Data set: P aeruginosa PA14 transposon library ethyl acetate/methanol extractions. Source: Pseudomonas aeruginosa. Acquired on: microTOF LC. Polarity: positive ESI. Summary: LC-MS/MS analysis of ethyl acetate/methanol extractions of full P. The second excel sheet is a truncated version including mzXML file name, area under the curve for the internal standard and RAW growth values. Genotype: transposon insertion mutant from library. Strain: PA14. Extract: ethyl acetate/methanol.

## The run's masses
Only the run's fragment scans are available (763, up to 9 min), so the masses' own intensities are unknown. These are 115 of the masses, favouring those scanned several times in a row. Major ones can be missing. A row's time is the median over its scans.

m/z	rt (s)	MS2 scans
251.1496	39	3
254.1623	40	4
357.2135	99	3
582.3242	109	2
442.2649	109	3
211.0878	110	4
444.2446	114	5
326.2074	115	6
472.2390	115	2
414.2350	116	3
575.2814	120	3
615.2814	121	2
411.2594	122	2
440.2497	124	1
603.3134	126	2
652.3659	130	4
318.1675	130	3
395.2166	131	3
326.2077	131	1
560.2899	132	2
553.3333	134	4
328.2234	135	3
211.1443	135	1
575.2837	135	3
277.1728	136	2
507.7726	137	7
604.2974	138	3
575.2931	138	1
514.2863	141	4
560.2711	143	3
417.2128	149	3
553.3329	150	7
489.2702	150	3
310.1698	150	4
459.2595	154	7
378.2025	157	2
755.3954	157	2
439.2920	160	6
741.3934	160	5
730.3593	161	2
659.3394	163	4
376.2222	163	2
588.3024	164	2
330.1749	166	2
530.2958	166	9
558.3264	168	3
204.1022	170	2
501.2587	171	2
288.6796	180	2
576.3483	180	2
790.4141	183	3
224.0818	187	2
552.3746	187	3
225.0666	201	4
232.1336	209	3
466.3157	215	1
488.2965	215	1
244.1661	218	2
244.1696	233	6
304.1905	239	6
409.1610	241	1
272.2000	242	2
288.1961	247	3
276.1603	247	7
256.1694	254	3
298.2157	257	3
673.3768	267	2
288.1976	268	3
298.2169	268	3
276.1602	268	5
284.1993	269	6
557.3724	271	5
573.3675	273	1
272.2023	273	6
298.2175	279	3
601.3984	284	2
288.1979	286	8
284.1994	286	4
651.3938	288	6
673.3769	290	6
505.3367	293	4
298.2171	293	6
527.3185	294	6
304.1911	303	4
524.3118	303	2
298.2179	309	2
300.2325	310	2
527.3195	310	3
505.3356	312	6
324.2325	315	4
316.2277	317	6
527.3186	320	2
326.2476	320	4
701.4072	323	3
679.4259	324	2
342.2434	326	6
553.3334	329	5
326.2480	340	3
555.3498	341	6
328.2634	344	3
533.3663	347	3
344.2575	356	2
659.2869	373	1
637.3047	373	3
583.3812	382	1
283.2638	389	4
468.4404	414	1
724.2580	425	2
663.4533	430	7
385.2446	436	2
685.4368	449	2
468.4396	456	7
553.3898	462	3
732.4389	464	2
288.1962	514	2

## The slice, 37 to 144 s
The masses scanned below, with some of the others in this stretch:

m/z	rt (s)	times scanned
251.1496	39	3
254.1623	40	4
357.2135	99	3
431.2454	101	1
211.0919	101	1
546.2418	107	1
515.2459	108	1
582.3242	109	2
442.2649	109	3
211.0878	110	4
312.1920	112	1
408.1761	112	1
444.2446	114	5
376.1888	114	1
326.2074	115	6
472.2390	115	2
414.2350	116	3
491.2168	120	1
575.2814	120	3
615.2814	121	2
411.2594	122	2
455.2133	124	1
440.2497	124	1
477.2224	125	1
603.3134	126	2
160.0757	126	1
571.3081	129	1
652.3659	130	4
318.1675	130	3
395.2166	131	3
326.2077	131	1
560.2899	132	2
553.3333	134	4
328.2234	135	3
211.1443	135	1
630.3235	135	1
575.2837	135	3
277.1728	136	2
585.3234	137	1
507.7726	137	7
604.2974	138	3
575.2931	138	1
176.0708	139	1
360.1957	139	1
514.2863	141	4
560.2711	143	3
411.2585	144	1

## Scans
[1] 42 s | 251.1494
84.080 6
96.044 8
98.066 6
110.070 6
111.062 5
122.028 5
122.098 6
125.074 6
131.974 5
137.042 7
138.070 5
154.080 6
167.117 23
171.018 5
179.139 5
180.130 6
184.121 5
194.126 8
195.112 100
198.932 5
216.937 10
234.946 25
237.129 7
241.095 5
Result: Likely formula C12H18N4O2 ([M+H]+, ion C12H19N4O2+). Estimated probability 0.75. Class: Carboxylic acids and derivatives. This scan alone may not settle the call.
Structure candidates for C12H18N4O2 [M+H]+, most likely first: 0.30 Cyclo(histidyl-leucyl), CC(C)CC1NC(=O)C(Cc2cnc[nH]2)NC1=O; 0.70 none of these
Annotated peaks: 84.080: C5H10N+; 96.044: C5H6NO+; 110.070: C5H8N3+; 122.098: C8H12N+; 167.117: C9H15N2O+; 195.112: C10H15N2O2+

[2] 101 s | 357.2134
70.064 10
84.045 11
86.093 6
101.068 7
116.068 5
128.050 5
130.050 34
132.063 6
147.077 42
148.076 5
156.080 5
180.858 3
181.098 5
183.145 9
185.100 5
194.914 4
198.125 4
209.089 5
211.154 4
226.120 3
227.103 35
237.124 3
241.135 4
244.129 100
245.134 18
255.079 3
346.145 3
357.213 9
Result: [M+H]+ of C16H28N4O5; a weak lead is Ile-Pro-Gln, CCC(C)C(N)C(=O)N1CCCC1C(=O)NC(CCC(N)=O)C(=O)O or something close to it. Estimated probability 0.52.
Structure candidates for C16H28N4O5 [M+H]+, most likely first: 0.38 Ile-Pro-Gln, CCC(C)C(N)C(=O)N1CCCC1C(=O)NC(CCC(N)=O)C(=O)O; 0.20 Leu-Pro-Gln, CC(C)CC(N)C(=O)N1CCCC1C(=O)NC(CCC(N)=O)C(=O)O; 0.42 none of these
Annotated peaks: 70.064: C4H8N+; 84.045: C4H6NO+; 128.050: C9H6N+; 130.050: C5H8NO3+; 147.077: C5H11N2O3+; 148.076: C9H10NO+; 156.080: C11H10N+; 181.098: C9H13N2O2+; 209.089: C5H13N4O5+; 227.103: C10H15N2O4+; 244.129: C10H18N3O4+; 357.213: precursor

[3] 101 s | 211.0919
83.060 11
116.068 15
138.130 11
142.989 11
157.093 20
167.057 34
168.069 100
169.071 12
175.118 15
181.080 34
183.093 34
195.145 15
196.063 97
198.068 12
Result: Ion formula probably C10H15N2OS+. Another ion of the same compound would help confirm this.

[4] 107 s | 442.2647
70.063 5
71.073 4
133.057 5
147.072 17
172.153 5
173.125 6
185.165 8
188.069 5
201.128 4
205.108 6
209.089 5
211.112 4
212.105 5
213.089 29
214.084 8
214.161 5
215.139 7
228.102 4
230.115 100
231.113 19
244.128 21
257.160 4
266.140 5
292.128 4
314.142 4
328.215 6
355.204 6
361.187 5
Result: Ion formula probably C20H36N5O6+. This scan alone may not settle the call. Estimated probability 0.82.
Structure candidates for C20H35N5O6 [M+H]+, most likely first: 0.07 CCC(C)C(N)C(=O)NC(C(=O)N1CCCC1C(=O)NC(CC(N)=O)C(=O)O)C(C)C (in silico); 0.03 CC(C)CC(N)C(=O)NC(C(=O)N1CCCC1C(=O)NC(CC(N)=O)C(=O)O)C(C)C (in silico); 0.90 none of these
Annotated peaks: 185.165: C10H21N2O+; 201.128: C14H17O+; 209.089: C5H13N4O5+; 211.112: C15H15O+; 214.161: C15H20N+; 215.139: C10H19N2O3+; 228.102: C14H14NO2+; 231.113: C13H15N2O2+; 257.160: C11H21N4O3+; 266.140: C14H20NO4+; 292.128: C9H18N5O6+; 314.142: C12H20N5O5+; 361.187: C18H25N4O4+

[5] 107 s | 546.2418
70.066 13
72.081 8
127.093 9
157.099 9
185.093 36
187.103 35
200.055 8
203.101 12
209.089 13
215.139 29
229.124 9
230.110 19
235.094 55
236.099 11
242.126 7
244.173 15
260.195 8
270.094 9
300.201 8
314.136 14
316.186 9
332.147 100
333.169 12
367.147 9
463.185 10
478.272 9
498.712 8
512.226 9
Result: Likely formula C22H35N5O11 ([M+H]+, ion C22H36N5O11+). Estimated probability 0.90. Class: Polypeptides. This scan alone may not settle the call.
Structure candidates for C22H35N5O11 [M+H]+, most likely first: 0.17 CC(C)C(NC(=O)C(N)CC(=O)O)C(=O)N1CCCC1C(=O)NC(CO)C(=O)NC(CCC(=O)O)C(=O)O (in silico); 0.83 none of these
Annotated peaks: 70.066: C4H8N+; 72.081: C4H10N+; 157.099: C7H13N2O2+; 185.093: C8H13N2O3+; 203.101: C8H15N2O4+; 209.089: C5H13N4O5+; 215.139: C10H19N2O3+; 229.124: C15H17O2+; 260.195: C12H26N3O3+; 300.201: C13H26N5O3+; 314.136: C13H20N3O6+; 463.185: C21H27N4O8+

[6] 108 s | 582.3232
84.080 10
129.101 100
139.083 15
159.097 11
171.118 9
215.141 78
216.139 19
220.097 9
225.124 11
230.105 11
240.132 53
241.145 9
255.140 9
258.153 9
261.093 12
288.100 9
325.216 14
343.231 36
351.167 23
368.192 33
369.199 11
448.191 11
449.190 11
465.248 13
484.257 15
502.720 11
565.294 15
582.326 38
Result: Likely formula C26H43N7O8 ([M+H]+, ion C26H44N7O8+). This scan alone may not settle the call. Estimated probability 0.92.
Structure candidates for C26H43N7O8 [M+H]+, most likely first: 0.15 CC(C)C(NC(=O)C1CCCN1C(=O)C(CCCCN)NC(=O)C(CCC(N)=O)NC(=O)C1CCC(=O)N1)C(=O)O (in silico); 0.85 none of these
Annotated peaks: 84.080: C5H10N+; 129.101: C6H13N2O+; 171.118: C13H15+; 216.139: C14H18NO+; 220.097: C12H14NO3+; 225.124: C11H17N2O3+; 351.167: C16H23N4O5+; 449.190: C22H29N2O8+; 565.294: C26H41N6O8+; 582.326: precursor

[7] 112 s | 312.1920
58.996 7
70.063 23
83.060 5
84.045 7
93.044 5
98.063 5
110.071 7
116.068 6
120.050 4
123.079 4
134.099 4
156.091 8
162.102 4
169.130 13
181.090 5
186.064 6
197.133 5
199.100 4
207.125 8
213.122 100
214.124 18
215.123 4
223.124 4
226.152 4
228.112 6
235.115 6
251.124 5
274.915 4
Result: [M+H]+ of C15H25N3O4; a weak lead is Val-pro-pro, CC(C)C(N)C(=O)N1CCCC1C(=O)N1CCCC1C(=O)O or something close to it. Estimated probability 0.52.
Annotated peaks: 83.060: C4H7N2+; 84.045: C4H6NO+; 93.044: C5H5N2+; 110.071: C5H8N3+; 123.079: C8H11O+; 213.122: C10H17N2O3+; 223.124: C15H15N2+; 228.112: C13H14N3O+

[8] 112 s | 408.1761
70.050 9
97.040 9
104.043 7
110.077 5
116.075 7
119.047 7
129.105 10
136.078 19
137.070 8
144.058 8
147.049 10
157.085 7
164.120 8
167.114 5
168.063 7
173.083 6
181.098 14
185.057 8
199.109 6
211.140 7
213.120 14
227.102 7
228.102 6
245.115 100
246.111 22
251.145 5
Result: Likely formula C19H25N3O7 ([M+H]+, ion C19H26N3O7+). Estimated probability 0.73.
Structure candidates for C19H25N3O7 [M+H]+, most likely first: 0.21 Tyr-Pro-Glu, NC(Cc1ccc(O)cc1)C(=O)N1CCCC1C(=O)NC(CCC(=O)O)C(=O)O; 0.06 Tyr-Glu-Pro, NC(Cc1ccc(O)cc1)C(=O)NC(CCC(=O)O)C(=O)N1CCCC1C(=O)O; 0.73 none of these
Annotated peaks: 97.040: C4H5N2O+; 119.047: C3H7N2O3+; 137.070: C7H9N2O+; 157.085: C8H13O3+; 181.098: C9H13N2O2+; 185.057: C7H9N2O4+; 227.102: C10H15N2O4+; 228.102: C14H14NO2+; 246.111: C14H16NO3+; 251.145: C18H19O+

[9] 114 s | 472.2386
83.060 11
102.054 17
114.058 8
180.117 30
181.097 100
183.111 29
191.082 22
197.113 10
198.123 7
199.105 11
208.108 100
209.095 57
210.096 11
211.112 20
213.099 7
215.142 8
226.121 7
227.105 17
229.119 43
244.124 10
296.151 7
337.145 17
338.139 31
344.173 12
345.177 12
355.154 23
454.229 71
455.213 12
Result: Likely formula C20H33N5O8 ([M+H]+, ion C20H34N5O8+). This scan alone may not settle the call. Estimated probability 0.71.
Annotated peaks: 83.060: C4H7N2+; 102.054: C4H8NO2+; 181.097: C9H13N2O2+; 191.082: C10H11N2O2+; 197.113: C6H17N2O5+; 198.123: C9H16N3O2+; 208.108: C10H14N3O2+; 209.095: C15H13O+; 211.112: C15H15O+; 215.142: C15H19O+; 229.119: C10H17N2O4+; 244.124: C5H18N5O6+; 296.151: C15H22NO5+; 454.229: C20H32N5O7+; 455.213: C20H31N4O8+

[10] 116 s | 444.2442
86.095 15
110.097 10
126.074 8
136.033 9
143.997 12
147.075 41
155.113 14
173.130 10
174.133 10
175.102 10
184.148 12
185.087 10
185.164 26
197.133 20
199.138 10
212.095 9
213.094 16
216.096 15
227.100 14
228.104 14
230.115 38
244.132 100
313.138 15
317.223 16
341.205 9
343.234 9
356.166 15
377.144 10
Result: Likely formula C19H33N5O7 ([M+H]+, ion C19H34N5O7+). This scan alone may not settle the call. Estimated probability 0.88.
Structure candidates for C19H33N5O7 [M+H]+, most likely first: 0.06 CC(C)C(NC(=O)C(N)C(C)O)C(=O)N1CCCC1C(=O)NC(CCC(N)=O)C(=O)O (in silico); 0.04 CCC(C)C(NC(=O)C(N)CO)C(=O)N1CCCC1C(=O)NC(CCC(N)=O)C(=O)O (in silico); 0.90 none of these
Annotated peaks: 86.095: C5H12N+; 110.097: C7H12N+; 173.130: C8H17N2O2+; 174.133: C6H16N5O+; 185.164: C10H21N2O+; 197.133: C15H17+; 216.096: C8H14N3O4+; 227.100: C5H15N4O6+; 228.104: C14H14NO2+; 313.138: C14H21N2O6+; 343.234: C16H31N4O4+

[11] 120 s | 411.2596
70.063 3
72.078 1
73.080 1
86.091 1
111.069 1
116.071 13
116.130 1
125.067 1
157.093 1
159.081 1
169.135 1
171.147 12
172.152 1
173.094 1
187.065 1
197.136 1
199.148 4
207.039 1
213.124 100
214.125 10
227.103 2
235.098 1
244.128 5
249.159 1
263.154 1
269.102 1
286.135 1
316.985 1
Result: [M+H]+ of C20H34N4O5; probably CC(C)C(N)C(=O)NC(C(=O)N1CCCC1C(=O)N1CCCC1C(=O)O)C(C)C or a near isomer. Estimated probability 0.77.
Annotated peaks: 116.071: C5H10NO2+; 199.148: C15H19+; 213.124: C10H17N2O3+; 244.128: C10H18N3O4+

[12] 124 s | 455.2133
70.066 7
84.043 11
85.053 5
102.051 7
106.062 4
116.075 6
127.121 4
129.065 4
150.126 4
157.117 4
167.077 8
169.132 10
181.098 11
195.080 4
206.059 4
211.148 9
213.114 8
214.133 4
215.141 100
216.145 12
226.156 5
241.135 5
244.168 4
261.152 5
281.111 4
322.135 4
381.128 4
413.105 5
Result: Likely formula C20H30N4O8 ([M+H]+, ion C20H31N4O8+). This scan alone may not settle the call. Estimated probability 0.83.
Structure candidates for C20H30N4O8 [M+H]+, most likely first: 0.13 CC(C)C(NC(=O)C1CCCN1C(=O)C(CCC(=O)O)NC(=O)C1CCC(=O)N1)C(=O)O (in silico); 0.87 none of these
Annotated peaks: 70.066: C4H8N+; 127.121: C7H15N2+; 169.132: C9H17N2O+; 181.098: C9H13N2O2+; 195.080: C14H11O+; 211.148: C16H19+; 214.133: C13H16N3+; 226.156: C11H20N3O2+; 241.135: C15H17N2O+; 381.128: C17H21N2O8+

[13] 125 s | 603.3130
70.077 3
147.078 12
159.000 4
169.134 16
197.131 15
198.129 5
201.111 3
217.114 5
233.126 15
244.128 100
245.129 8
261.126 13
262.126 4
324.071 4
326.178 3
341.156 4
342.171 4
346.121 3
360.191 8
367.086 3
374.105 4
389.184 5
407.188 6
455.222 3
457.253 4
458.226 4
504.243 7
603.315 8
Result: [M+H]+ of C29H42N6O8; probably CC(C)C(N)C(=O)N1CCCC1C(=O)NC(Cc1ccc(O)cc1)C(=O)N1CCCC1C(=O)NC(CCC(N)=O)C(=O)O or a near isomer. Estimated probability 0.71. Class: Polypeptides.
Annotated peaks: 147.078: C5H11N2O3+; 169.134: C9H17N2O+; 197.131: C15H17+; 198.129: C14H16N+; 244.128: C10H18N3O4+; 389.184: C19H25N4O5+; 504.243: C24H34N5O7+; 603.315: precursor

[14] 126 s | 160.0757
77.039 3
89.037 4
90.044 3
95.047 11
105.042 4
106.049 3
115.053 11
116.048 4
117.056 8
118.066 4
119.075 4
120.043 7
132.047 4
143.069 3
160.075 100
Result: Likely formula C10H9NO ([M+H]+, ion C10H10NO+). Estimated probability 0.94.
Structure candidates for C10H9NO [M+H]+, most likely first: 0.39 Hydroxymethylquinoline, Cc1cc(O)c2ccccc2n1; 0.16 N-hydroxynaphthalen-1-amine, ONc1cccc2ccccc12; 0.05 5H-1-benzazepin-6-ol, Oc1cccc2c1CC=CC=N2; 0.40 none of these
Annotated peaks: 77.039: C6H5+; 89.037: C7H5+; 115.053: C9H7+; 116.048: C8H6N+; 118.066: C8H8N+; 120.043: C7H6NO+; 160.075: precursor

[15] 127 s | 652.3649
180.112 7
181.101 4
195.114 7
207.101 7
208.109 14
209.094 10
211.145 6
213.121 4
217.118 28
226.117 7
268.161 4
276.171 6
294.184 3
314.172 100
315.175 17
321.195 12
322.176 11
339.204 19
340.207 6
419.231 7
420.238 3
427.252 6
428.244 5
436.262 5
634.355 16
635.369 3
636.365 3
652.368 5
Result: Likely formula C30H49N7O9 ([M+H]+, ion C30H50N7O9+). Estimated probability 0.89. Class: Polypeptides.
Structure candidates for C30H49N7O9 [M+H]+, most likely first: 0.13 CC(C)CC(NC(=O)C1CCCN1C(=O)C(N)CCC(N)=O)C(=O)N1CCCC1C(=O)N1CCCC1C(=O)NC(C(=O)O)C(C)O (in silico); 0.87 none of these
Annotated peaks: 181.101: C14H13+; 195.114: C10H15N2O2+; 208.109: C10H14N3O2+; 211.145: C11H19N2O2+; 276.171: C15H22N3O2+; 634.355: C30H48N7O8+; 652.368: precursor

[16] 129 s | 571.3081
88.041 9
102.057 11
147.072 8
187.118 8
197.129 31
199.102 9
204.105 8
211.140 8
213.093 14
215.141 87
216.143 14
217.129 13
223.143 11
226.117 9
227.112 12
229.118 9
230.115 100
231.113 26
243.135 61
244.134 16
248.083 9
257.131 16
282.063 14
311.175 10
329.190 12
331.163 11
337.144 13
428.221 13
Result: Likely formula C25H42N6O9 ([M+H]+, ion C25H43N6O9+). This scan alone may not settle the call. Estimated probability 0.90.
Structure candidates for C25H42N6O9 [M+H]+, most likely first: 0.40 CCC(C)C(NC(=O)C(N)CCC(=O)O)C(=O)NC(C(=O)N1CCCC1C(=O)NC(CC(N)=O)C(=O)O)C(C)C; 0.60 none of these
Annotated peaks: 187.118: C7H15N4O2+; 197.129: C10H17N2O2+; 199.102: C4H15N4O5+; 211.140: C6H19N4O4+; 217.129: C8H17N4O3+; 223.143: C12H19N2O2+; 230.115: C9H16N3O4+; 231.113: C13H15N2O2+; 244.134: C15H18NO2+; 311.175: C19H23N2O2+; 337.144: C10H21N6O7+

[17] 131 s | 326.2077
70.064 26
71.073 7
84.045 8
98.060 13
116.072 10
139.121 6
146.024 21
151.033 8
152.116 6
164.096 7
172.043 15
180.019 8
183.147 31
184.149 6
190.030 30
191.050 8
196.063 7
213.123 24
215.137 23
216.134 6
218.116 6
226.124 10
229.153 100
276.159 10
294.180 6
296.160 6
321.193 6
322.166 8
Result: Ion formula probably C16H28N3O4+. Estimated probability 0.59.
Structure candidates for C16H27N3O4 [M+H]+, most likely first: 0.14 Ile-Pro-Pro, CCC(C)C(N)C(=O)N1CCCC1C(=O)N1CCCC1C(=O)O; 0.10 Pro-Pro-Ile, CCC(C)C(NC(=O)C1CCCN1C(=O)C1CCCN1)C(=O)O; 0.08 CC(C)C(NC(=O)C1CCN(C(=O)C2CCCN2)CC1)C(=O)O; 0.07 Leu-Pro-Pro, CC(C)CC(N)C(=O)N1CCCC1C(=O)N1CCCC1C(=O)O; 0.05 Pro-Ile-Pro, CCC(C)C(NC(=O)C1CCCN1)C(=O)N1CCCC1C(=O)O; 0.56 none of these
Annotated peaks: 70.064: C4H8N+; 84.045: C4H6NO+; 98.060: C5H8NO+; 116.072: C5H10NO2+; 213.123: C10H17N2O3+; 215.137: C10H19N2O3+; 216.134: C9H18N3O3+; 226.124: C15H16NO+; 229.153: C11H21N2O3+; 294.180: C15H24N3O3+; 296.160: C14H22N3O4+

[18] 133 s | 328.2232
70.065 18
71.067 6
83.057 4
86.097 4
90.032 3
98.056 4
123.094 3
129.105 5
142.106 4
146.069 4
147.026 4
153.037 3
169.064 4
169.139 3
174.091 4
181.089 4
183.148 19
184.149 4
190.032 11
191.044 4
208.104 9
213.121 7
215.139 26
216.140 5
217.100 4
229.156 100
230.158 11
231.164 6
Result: Likely formula C16H29N3O4 ([M+H]+, ion C16H30N3O4+). Estimated probability 0.80.
Structure candidates for C16H29N3O4 [M+H]+, most likely first: 0.20 Diprotin B, CC(C)CC(NC(=O)C1CCCN1C(=O)C(N)C(C)C)C(=O)O; 0.16 CCC(C)C(NC(=O)C1CCCN1C(=O)C(N)C(C)C)C(=O)O; 0.11 Ile-Pro-Val, CCC(C)C(N)C(=O)N1CCCC1C(=O)NC(C(=O)O)C(C)C; 0.53 none of these
Annotated peaks: 70.065: C4H8N+; 183.148: C10H19N2O+; 213.121: C10H17N2O3+; 215.139: C10H19N2O3+; 229.156: C11H21N2O3+

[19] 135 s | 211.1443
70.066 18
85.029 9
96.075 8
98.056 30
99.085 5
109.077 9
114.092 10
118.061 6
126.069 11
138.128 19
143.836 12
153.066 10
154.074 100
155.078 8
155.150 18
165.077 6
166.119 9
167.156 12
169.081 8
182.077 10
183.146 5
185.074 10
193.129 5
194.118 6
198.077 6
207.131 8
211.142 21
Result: [M+H]+ of C11H18N2O2; a weak lead is Cyclo(proline-leucine), CC(C)CC1NC(=O)C2CCCN2C1=O or something close to it. Estimated probability 0.58.
Annotated peaks: 70.066: C4H8N+; 85.029: C4H5O2+; 109.077: C6H9N2+; 114.092: C6H12NO+; 138.128: C9H16N+; 153.066: C7H9N2O2+; 167.156: C10H19N2+; 194.118: C11H16NO2+; 211.142: precursor

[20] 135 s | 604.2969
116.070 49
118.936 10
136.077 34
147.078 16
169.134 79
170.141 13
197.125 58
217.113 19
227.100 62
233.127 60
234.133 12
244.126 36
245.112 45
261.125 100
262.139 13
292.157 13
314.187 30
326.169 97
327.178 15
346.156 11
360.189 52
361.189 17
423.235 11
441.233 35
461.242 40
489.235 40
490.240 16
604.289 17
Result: Ion formula probably C29H42N5O9+. Estimated probability 0.65.
Structure candidates for C29H41N5O9 [M+H]+, most likely first: 0.38 beta-casochemotide-1, CC(C)C(NC(=O)C1CCCN1C(=O)C(N)Cc1ccc(O)cc1)C(=O)NC(CCC(=O)O)C(=O)N1CCCC1C(=O)O; 0.04 CC(C)C(NC(=O)C1CCCN1)C(=O)NC(Cc1ccc(O)cc1)C(=O)NC(CCC(=O)O)C(=O)N1CCCC1C(=O)O (in silico); 0.58 none of these
Annotated peaks: 116.070: C5H10NO2+; 136.077: C8H10NO+; 147.078: C5H11N2O3+; 169.134: C9H17N2O+; 170.141: C7H16N5+; 197.125: C5H17N4O4+; 244.126: C5H18N5O6+; 245.112: C10H17N2O5+; 262.139: C10H20N3O5+; 346.156: C9H24N5O9+; 489.235: C24H33N4O7+

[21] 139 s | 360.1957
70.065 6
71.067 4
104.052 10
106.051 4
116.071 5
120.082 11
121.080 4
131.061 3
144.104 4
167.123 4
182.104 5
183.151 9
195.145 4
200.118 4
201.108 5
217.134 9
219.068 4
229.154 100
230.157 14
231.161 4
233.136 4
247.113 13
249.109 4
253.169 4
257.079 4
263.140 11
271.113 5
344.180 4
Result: Likely formula C16H29N3O4S ([M+H]+, ion C16H30N3O4S+). Estimated probability 0.85.
Structure candidates for C16H29N3O4S [M+H]+, most likely first: 0.26 Met-Pro-Ile, CCC(C)C(NC(=O)C1CCCN1C(=O)C(N)CCSC)C(=O)O; 0.21 Met-Pro-Leu, CSCCC(N)C(=O)N1CCCC1C(=O)NC(CC(C)C)C(=O)O; 0.53 none of these
Annotated peaks: 70.065: C4H8N+; 104.052: C4H10NS+; 116.071: C5H10NO2+; 120.082: C8H10N+; 183.151: C10H19N2O+; 201.108: C9H17N2OS+; 229.154: C11H21N2O3+

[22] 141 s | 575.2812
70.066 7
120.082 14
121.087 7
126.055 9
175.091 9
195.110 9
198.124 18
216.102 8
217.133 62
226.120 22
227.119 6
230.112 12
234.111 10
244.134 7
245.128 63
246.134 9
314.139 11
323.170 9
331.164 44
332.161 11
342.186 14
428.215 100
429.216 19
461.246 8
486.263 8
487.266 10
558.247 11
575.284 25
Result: [M+H]+ of C27H38N6O8; probably NC(=O)CCC(NC(=O)C1CCCN1C(=O)C1CCCN1C(=O)C(N)Cc1ccccc1)C(=O)NC(CO)C(=O)O or a near isomer. Estimated probability 0.74. Class: Polypeptides.
Annotated peaks: 70.066: C4H8N+; 120.082: C8H10N+; 121.087: C5H13O3+; 126.055: C6H8NO2+; 198.124: C9H16N3O2+; 216.102: C13H14NO2+; 217.133: C13H17N2O+; 226.120: C10H16N3O3+; 227.119: C14H15N2O+; 244.134: C15H18NO2+; 245.128: C14H17N2O2+; 461.246: C22H33N6O5+; 486.263: C26H36N3O6+; 487.266: C24H35N6O5+; 575.284: precursor

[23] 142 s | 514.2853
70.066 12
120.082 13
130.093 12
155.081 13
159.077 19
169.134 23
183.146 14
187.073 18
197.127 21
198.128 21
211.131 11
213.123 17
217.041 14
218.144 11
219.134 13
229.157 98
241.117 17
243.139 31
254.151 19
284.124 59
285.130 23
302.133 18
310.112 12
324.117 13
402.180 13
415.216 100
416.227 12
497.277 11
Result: Likely formula C23H39N5O8 ([M+H]+, ion C23H40N5O8+). This scan alone may not settle the call. Estimated probability 0.88.
Annotated peaks: 70.066: C4H8N+; 120.082: C8H10N+; 155.081: C7H11N2O2+; 159.077: C6H11N2O3+; 169.134: C9H17N2O+; 187.073: C7H11N2O4+; 198.128: C14H16N+; 213.123: C10H17N2O3+; 219.134: C9H19N2O4+; 241.117: C11H17N2O4+; 243.139: C16H19O2+; 254.151: C12H20N3O3+; 284.124: C12H18N3O5+; 415.216: C18H31N4O7+

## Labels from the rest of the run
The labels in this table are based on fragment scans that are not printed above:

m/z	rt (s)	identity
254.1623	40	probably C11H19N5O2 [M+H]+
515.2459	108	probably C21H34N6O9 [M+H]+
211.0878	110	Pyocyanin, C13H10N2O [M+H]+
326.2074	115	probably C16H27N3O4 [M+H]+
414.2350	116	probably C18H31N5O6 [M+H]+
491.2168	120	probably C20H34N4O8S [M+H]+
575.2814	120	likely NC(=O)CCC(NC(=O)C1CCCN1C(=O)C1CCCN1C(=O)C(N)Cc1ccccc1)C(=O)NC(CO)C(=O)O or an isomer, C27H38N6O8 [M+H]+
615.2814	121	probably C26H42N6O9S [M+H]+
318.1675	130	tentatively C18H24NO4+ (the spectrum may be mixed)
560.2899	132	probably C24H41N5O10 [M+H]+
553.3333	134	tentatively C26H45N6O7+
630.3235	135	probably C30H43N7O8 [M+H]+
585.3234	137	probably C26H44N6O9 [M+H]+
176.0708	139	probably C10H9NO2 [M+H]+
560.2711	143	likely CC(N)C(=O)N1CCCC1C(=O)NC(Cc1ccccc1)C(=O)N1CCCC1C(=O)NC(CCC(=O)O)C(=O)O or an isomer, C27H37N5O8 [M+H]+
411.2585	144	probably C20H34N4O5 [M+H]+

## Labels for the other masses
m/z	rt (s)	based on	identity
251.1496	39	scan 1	probably C12H18N4O2 [M+H]+
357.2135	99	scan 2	tentatively Ile-Pro-Gln or an isomer, C16H28N4O5 [M+H]+
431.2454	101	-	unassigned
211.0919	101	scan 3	tentatively C10H15N2OS+
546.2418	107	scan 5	probably C22H35N5O11 [M+H]+
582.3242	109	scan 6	probably C26H43N7O8 [M+H]+
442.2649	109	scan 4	tentatively C20H36N5O6+
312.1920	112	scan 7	tentatively Val-pro-pro or an isomer, C15H25N3O4 [M+H]+
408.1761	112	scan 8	probably C19H25N3O7 [M+H]+
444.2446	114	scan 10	probably C19H33N5O7 [M+H]+
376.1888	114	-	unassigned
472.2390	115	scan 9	probably C20H33N5O8 [M+H]+
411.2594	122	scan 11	likely CC(C)C(N)C(=O)NC(C(=O)N1CCCC1C(=O)N1CCCC1C(=O)O)C(C)C or an isomer, C20H34N4O5 [M+H]+
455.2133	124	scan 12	probably C20H30N4O8 [M+H]+
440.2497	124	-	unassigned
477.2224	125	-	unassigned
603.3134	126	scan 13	likely CC(C)C(N)C(=O)N1CCCC1C(=O)NC(Cc1ccc(O)cc1)C(=O)N1CCCC1C(=O)NC(CCC(N)=O)C(=O)O or an isomer, C29H42N6O8 [M+H]+
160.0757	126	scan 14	probably C10H9NO [M+H]+
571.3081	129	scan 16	probably C25H42N6O9 [M+H]+
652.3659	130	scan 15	probably C30H49N7O9 [M+H]+
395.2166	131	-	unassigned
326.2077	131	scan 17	tentatively C16H28N3O4+
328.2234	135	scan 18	probably C16H29N3O4 [M+H]+
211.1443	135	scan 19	tentatively Cyclo(proline-leucine) or an isomer, C11H18N2O2 [M+H]+
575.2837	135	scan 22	likely NC(=O)CCC(NC(=O)C1CCCN1C(=O)C1CCCN1C(=O)C(N)Cc1ccccc1)C(=O)NC(CO)C(=O)O or an isomer, C27H38N6O8 [M+H]+
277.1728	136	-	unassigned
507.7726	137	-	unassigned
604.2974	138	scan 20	tentatively C29H42N5O9+
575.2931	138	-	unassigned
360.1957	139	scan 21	probably C16H29N3O4S [M+H]+
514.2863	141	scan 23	probably C23H39N5O8 [M+H]+